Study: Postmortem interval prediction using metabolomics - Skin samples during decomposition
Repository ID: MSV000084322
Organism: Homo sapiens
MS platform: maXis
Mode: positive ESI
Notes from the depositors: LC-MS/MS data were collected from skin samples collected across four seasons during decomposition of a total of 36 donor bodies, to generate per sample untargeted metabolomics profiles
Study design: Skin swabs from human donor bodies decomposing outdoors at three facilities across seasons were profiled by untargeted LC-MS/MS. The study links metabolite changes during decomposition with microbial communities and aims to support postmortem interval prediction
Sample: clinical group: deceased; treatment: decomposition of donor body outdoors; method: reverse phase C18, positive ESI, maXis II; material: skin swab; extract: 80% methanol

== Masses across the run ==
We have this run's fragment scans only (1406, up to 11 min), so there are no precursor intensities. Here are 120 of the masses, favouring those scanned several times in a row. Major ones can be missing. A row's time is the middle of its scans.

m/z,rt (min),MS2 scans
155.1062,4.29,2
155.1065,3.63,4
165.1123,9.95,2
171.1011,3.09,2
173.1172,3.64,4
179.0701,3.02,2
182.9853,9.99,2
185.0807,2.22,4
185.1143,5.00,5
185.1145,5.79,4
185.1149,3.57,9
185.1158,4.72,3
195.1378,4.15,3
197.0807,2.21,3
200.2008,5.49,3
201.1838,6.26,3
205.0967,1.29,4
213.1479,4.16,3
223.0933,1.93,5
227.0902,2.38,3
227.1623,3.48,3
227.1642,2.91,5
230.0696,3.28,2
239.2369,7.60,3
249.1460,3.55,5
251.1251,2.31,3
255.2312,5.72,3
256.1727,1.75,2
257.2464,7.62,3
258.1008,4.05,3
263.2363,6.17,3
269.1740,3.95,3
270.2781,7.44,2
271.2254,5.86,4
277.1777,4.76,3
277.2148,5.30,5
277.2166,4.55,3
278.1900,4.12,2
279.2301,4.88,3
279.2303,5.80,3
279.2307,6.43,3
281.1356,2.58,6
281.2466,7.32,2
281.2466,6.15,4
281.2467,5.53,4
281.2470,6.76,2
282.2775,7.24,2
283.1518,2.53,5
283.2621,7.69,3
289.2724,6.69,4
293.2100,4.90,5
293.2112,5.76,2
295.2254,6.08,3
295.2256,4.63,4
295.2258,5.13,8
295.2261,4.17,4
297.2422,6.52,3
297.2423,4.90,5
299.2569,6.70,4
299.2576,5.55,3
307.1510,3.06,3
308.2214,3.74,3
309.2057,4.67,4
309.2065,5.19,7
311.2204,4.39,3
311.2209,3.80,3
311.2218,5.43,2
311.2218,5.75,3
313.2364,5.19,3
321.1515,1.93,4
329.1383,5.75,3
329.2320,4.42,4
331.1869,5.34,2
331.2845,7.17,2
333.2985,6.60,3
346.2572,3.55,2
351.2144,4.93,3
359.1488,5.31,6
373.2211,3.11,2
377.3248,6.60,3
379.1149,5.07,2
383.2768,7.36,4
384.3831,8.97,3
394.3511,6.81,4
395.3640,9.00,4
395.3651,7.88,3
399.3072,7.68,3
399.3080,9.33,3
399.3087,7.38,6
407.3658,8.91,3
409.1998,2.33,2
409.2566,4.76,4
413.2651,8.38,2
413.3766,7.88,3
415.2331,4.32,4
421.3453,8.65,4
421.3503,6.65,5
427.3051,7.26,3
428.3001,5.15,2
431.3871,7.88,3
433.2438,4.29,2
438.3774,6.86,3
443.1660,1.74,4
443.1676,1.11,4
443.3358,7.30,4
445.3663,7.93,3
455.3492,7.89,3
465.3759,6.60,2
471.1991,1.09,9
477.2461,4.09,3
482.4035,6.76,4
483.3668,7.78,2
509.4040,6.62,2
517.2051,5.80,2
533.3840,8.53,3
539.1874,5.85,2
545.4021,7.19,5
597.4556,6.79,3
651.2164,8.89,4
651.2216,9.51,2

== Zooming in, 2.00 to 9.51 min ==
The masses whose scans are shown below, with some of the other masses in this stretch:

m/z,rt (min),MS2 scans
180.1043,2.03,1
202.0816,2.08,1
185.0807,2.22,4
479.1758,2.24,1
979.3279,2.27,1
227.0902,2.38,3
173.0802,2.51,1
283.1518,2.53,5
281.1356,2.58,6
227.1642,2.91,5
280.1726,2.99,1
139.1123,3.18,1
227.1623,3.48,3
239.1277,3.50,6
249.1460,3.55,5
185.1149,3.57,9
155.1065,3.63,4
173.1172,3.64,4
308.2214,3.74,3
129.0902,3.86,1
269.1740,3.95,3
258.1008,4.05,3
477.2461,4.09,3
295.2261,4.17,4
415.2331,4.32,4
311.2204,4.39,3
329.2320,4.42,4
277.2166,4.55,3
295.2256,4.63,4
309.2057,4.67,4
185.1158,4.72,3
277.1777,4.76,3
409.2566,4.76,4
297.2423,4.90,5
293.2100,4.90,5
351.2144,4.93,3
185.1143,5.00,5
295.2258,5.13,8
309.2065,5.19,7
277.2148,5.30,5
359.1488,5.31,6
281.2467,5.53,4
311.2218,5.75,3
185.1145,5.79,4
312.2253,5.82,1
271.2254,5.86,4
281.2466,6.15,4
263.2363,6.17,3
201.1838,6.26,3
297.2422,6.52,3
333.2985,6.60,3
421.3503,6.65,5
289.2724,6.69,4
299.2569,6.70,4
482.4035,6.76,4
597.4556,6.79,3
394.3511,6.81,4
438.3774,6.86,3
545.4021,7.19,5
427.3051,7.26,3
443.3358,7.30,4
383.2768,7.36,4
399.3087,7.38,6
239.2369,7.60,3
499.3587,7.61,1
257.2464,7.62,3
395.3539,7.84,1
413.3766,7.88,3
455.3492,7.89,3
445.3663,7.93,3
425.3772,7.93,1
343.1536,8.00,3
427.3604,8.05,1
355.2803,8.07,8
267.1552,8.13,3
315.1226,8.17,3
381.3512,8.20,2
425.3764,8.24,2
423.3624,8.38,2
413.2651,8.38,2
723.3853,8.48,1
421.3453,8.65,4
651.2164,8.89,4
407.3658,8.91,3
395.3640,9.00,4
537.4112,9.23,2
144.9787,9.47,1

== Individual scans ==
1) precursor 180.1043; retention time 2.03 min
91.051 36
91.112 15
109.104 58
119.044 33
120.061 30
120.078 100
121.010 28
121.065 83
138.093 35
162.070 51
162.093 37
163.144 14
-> Losses from the precursor: H2O to 162.093, C2H2O to 138.093. Fragments with one fitting formula: 138.093 C8H12NO+.

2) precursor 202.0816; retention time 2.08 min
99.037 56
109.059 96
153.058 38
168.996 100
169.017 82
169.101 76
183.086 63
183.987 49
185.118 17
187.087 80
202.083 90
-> Best ion formula, uncertain: C10H13NNaO2+. Another ion of the same compound would help confirm this.

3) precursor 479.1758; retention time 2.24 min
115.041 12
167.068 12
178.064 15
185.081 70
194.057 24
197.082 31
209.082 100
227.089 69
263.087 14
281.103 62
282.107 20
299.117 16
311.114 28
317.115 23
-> Likely Kelampayoside A, COc1cc(OC2OC(COC3OCC(O)(CO)C3O)C(O)C(O)C2O)cc(OC)c1OC or a close isomer (C20H30O13, [M+H]+). Confidence 0.86. Class: Organooxygen compounds.
Structure candidates for C20H30O13 [M+H]+, most likely first: 0.24 Kelampayoside A, COc1cc(OC2OC(COC3OCC(O)(CO)C3O)C(O)C(O)C2O)cc(OC)c1OC; 0.03 COc1cc(OC2OC(COC3OCC(O)C(O)C3O)C(O)C(O)C2O)cc(OC)c1OC; 0.73 not listed

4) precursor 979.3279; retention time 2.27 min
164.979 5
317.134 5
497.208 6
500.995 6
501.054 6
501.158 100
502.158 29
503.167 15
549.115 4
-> Comes out with scan 3, and together they fit one molecule, C20H30O13, as [M+H]+ there and [2M+Na]+ here. That would make the ion C40H60NaO26+.

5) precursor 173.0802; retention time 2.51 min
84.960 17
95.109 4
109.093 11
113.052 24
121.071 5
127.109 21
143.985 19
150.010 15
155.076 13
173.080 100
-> Best ion formula, uncertain: C8H13O4+. A better scan would help confirm this.

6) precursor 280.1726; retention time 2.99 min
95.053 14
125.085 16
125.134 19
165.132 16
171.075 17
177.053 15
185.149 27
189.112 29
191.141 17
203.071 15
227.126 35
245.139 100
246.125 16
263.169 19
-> Composition C12H26NO6+; not identified further. A better scan would help confirm this.

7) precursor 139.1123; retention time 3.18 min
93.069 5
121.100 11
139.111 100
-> Best ion formula, uncertain: C9H15O+. Another ion of the same compound would help confirm this. Confidence 0.52.

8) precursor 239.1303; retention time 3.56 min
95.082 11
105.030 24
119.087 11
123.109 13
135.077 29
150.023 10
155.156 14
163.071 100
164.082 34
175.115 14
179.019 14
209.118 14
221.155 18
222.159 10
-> Losses from the precursor: CH2O2 + H2O to 175.115.

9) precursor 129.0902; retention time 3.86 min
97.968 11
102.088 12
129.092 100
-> Best ion formula, uncertain: C7H13O2+. Possibly formed in the source.

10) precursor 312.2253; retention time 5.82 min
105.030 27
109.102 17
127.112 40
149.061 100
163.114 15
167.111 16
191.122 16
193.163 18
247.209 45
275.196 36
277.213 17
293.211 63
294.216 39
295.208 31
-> Losses from the precursor: H2O to 294.216. Fragments with one fitting formula: 109.102 C8H13+.

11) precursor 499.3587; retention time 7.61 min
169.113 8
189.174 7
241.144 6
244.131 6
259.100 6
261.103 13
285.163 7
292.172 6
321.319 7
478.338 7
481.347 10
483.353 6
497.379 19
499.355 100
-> Best ion formula, uncertain: C26H52NaO7+. Another ion of the same compound would help confirm this.

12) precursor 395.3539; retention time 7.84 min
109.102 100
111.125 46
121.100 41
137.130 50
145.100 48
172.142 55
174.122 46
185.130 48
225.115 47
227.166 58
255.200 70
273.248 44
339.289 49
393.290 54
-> Fragments with one fitting formula: 174.122 C7H16N3O2+, 109.102 C8H13+.

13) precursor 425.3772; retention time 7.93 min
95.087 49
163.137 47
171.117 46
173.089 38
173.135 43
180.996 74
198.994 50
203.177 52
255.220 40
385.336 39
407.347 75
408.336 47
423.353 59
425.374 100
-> Best ion formula, uncertain: C30H49O+. A better scan would help confirm this. Some main peaks are unassigned, so the spectrum may be mixed.

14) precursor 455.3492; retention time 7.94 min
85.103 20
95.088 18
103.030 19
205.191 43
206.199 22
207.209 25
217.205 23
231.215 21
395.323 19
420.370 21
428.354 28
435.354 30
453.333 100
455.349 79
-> Best ion formula, uncertain: C30H47O3+. A better scan would help confirm this. Some main peaks are unassigned, so the spectrum may be mixed.

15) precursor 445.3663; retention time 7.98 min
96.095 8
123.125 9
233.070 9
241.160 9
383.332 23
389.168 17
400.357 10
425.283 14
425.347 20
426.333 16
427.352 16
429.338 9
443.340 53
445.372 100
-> Best ion formula, uncertain: C29H49O3+. A better scan would help confirm this.

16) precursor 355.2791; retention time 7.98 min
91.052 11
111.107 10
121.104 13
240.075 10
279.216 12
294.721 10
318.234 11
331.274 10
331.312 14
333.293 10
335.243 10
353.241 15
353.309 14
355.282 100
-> Best ion formula, uncertain: C21H39O4+. A better scan would help confirm this.

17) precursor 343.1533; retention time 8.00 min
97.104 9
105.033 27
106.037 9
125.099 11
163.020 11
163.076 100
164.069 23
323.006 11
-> Likely Di(propylene glycol) dibenzoate, CC(COCC(C)OC(=O)c1ccccc1)OC(=O)c1ccccc1 or a close isomer (C20H22O5, [M+H]+). Confidence 0.82. Class: Benzene and substituted derivatives.
Structure candidates for C20H22O5 [M+H]+, most likely first: 0.25 Di(propylene glycol) dibenzoate, CC(COCC(C)OC(=O)c1ccccc1)OC(=O)c1ccccc1; 0.10 2-(2-benzoyloxypropoxy)propyl benzoate, CC(COC(=O)c1ccccc1)OCC(C)OC(=O)c1ccccc1; 0.09 3-(3-benzoyloxypropoxy)propyl benzoate, O=C(OCCCOCCCOC(=O)c1ccccc1)c1ccccc1; 0.08 2-(1-benzoyloxypropan-2-yloxy)propyl benzoate, CC(COC(=O)c1ccccc1)OC(C)COC(=O)c1ccccc1; 0.48 not listed

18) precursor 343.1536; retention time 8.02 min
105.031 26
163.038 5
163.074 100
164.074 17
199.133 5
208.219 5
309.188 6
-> Likely Di(propylene glycol) dibenzoate, CC(COCC(C)OC(=O)c1ccccc1)OC(=O)c1ccccc1 (C20H22O5, [M+H]+). A better scan would help confirm this. Confidence 0.76.
Structure candidates for C20H22O5 [M+H]+, most likely first: 0.76 Di(propylene glycol) dibenzoate, CC(COCC(C)OC(=O)c1ccccc1)OC(=O)c1ccccc1; 0.06 3-(3-benzoyloxypropoxy)propyl benzoate, O=C(OCCCOCCCOC(=O)c1ccccc1)c1ccccc1; 0.06 2-(2-benzoyloxypropoxy)propyl benzoate, CC(COC(=O)c1ccccc1)OCC(C)OC(=O)c1ccccc1; 0.12 not listed

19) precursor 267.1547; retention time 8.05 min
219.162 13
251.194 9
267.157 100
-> Best ion formula, uncertain: C13H24NaO4+. A better scan would help confirm this.

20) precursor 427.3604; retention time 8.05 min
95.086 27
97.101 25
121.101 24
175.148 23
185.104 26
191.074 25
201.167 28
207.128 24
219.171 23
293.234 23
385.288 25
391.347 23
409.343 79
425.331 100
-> Best ion formula, uncertain: C29H47O2+. A better scan would help confirm this. Some main peaks are unassigned, so the spectrum may be mixed.

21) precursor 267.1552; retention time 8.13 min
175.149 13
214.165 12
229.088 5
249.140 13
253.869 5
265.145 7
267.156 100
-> Best ion formula, uncertain: C15H23O4+. A better scan would help confirm this.

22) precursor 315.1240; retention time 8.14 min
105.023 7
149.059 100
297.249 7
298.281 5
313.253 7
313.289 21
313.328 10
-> Likely Diethylene glycol dibenzoate, O=C(OCCOCCOC(=O)c1ccccc1)c1ccccc1 (C18H18O5, [M+H]+). A better scan would help confirm this. Confidence 0.71.
Structure candidates for C18H18O5 [M+H]+, most likely first: 0.71 Diethylene glycol dibenzoate, O=C(OCCOCCOC(=O)c1ccccc1)c1ccccc1; 0.29 not listed

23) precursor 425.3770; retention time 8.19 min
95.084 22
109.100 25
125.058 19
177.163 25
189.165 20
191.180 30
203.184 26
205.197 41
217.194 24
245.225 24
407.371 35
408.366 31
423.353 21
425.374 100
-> Composition C30H49O+; not identified further.

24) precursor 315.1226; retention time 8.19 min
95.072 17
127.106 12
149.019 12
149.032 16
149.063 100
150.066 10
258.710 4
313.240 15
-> Best ion formula, uncertain: C18H19O5+. A better scan would help confirm this. Some main peaks are unassigned, so the spectrum may be mixed.

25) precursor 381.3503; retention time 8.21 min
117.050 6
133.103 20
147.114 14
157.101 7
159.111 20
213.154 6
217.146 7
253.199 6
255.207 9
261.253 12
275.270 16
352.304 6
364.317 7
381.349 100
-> Best ion formula, uncertain: C28H45+. A better scan would help confirm this.

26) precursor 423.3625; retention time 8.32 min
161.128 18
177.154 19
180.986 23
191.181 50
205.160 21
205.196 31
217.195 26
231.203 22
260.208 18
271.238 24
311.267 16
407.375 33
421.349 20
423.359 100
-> Best ion formula, uncertain: C30H47O+. A better scan would help confirm this.

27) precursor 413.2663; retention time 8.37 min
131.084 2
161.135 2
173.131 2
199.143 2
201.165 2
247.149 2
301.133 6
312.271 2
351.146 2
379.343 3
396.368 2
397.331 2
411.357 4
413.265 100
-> Best ion formula, uncertain: C24H38NaO4+. A better scan would help confirm this.

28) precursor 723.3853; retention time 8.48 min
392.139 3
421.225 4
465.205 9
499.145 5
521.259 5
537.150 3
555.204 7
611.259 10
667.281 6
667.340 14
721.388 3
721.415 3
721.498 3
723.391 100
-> Ranked ion formulas (unconfirmed): C45H55O8+, score 0.14.

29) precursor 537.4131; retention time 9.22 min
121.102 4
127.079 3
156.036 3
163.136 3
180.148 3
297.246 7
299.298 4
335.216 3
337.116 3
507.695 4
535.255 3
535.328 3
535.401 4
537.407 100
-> Fragments with one fitting formula: 121.102 C9H13+.

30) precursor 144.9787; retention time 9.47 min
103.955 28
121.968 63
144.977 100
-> Likely inorganic or metal-containing ion. A better scan would help confirm this. Confidence 0.77.

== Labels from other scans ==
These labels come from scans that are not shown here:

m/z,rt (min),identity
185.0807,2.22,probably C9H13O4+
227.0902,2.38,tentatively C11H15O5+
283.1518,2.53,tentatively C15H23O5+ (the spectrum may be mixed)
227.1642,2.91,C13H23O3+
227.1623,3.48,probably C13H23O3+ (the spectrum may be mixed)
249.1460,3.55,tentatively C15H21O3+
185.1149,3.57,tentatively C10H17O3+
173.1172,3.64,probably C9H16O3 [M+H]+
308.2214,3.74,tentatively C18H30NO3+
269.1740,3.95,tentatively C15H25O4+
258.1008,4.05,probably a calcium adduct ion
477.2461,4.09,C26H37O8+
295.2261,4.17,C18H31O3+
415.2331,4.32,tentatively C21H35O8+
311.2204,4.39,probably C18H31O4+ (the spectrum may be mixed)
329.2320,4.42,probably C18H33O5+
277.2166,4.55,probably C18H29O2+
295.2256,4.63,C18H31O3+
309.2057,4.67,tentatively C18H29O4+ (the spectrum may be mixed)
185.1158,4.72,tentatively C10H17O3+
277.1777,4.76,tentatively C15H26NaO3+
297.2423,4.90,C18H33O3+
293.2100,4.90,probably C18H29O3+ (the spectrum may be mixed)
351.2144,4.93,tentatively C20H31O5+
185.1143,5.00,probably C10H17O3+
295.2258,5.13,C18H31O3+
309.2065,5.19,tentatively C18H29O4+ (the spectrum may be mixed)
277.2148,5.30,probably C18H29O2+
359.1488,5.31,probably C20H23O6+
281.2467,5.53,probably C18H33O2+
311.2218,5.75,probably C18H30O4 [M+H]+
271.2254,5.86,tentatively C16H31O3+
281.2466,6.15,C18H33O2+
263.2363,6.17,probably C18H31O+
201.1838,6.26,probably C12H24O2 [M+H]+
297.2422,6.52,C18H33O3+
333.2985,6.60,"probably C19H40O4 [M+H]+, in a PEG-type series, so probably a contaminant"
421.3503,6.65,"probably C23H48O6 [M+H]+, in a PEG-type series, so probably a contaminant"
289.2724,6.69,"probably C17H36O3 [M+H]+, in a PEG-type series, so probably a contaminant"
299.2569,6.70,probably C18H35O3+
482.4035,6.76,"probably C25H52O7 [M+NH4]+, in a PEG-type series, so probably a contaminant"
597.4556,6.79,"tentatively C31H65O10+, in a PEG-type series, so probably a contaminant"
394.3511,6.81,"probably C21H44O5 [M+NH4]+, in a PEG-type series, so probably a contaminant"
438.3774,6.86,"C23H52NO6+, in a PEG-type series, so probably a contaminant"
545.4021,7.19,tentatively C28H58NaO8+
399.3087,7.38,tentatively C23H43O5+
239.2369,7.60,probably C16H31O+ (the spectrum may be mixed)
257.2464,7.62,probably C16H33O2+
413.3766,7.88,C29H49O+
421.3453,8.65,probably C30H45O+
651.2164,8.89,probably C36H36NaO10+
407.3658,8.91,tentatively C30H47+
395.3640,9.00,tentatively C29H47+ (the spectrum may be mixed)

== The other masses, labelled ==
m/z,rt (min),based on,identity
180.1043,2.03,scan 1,no label
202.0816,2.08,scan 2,tentatively C10H13NNaO2+
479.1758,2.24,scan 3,"likely Kelampayoside A or an isomer, C20H30O13 [M+H]+"
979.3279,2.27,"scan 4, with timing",probably [2M+Na]+ of the molecule that gives 479.1758 (likely Kelampayoside A or an isomer)
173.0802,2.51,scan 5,tentatively C8H13O4+
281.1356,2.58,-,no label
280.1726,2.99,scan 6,probably C12H26NO6+
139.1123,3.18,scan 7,tentatively C9H15O+
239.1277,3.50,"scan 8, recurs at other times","no label (perhaps background, or a peak's tail)"
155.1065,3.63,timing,probably [M+H-H2O]+ of the molecule that gives 173.1172 (C9H16O3)
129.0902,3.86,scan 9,tentatively C7H13O2+
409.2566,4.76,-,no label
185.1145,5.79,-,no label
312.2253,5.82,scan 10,no label
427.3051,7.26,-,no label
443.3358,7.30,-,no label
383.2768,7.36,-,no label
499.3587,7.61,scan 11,tentatively C26H52NaO7+
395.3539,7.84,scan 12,no label
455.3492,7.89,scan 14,tentatively C30H47O3+ (the spectrum may be mixed)
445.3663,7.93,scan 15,tentatively C29H49O3+
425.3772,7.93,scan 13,tentatively C30H49O+ (the spectrum may be mixed)
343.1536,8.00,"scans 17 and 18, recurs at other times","likely Di(propylene glycol) dibenzoate or an isomer, C20H22O5 [M+H]+, usually a lab contaminant (perhaps background, or a peak's tail)"
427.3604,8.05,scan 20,tentatively C29H47O2+ (the spectrum may be mixed)
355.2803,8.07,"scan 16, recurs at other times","tentatively C21H39O4+ (perhaps background, or a peak's tail)"
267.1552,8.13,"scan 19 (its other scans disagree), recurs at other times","tentatively C13H24NaO4+ (perhaps background, or a peak's tail)"
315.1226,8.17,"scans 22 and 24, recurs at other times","likely Diethylene glycol dibenzoate, C18H18O5 [M+H]+, usually a lab contaminant (perhaps background, or a peak's tail)"
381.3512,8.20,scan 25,tentatively C28H45+
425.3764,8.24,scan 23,probably C30H49O+
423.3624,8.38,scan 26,tentatively C30H47O+
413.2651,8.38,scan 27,tentatively C24H38NaO4+
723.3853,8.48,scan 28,no label
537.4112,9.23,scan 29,no label
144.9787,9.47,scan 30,probably an inorganic or metal-containing ion

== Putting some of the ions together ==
- At 2.24 min, 2 masses probably come from one molecule, likely Kelampayoside A or an isomer (C20H30O13): 479.1758 [M+H]+ and 979.3279 [2M+Na]+.
- At 3.64 min, 2 masses probably come from one molecule, C9H16O3: 173.1172 [M+H]+ and 155.1065 [M+H-H2O]+.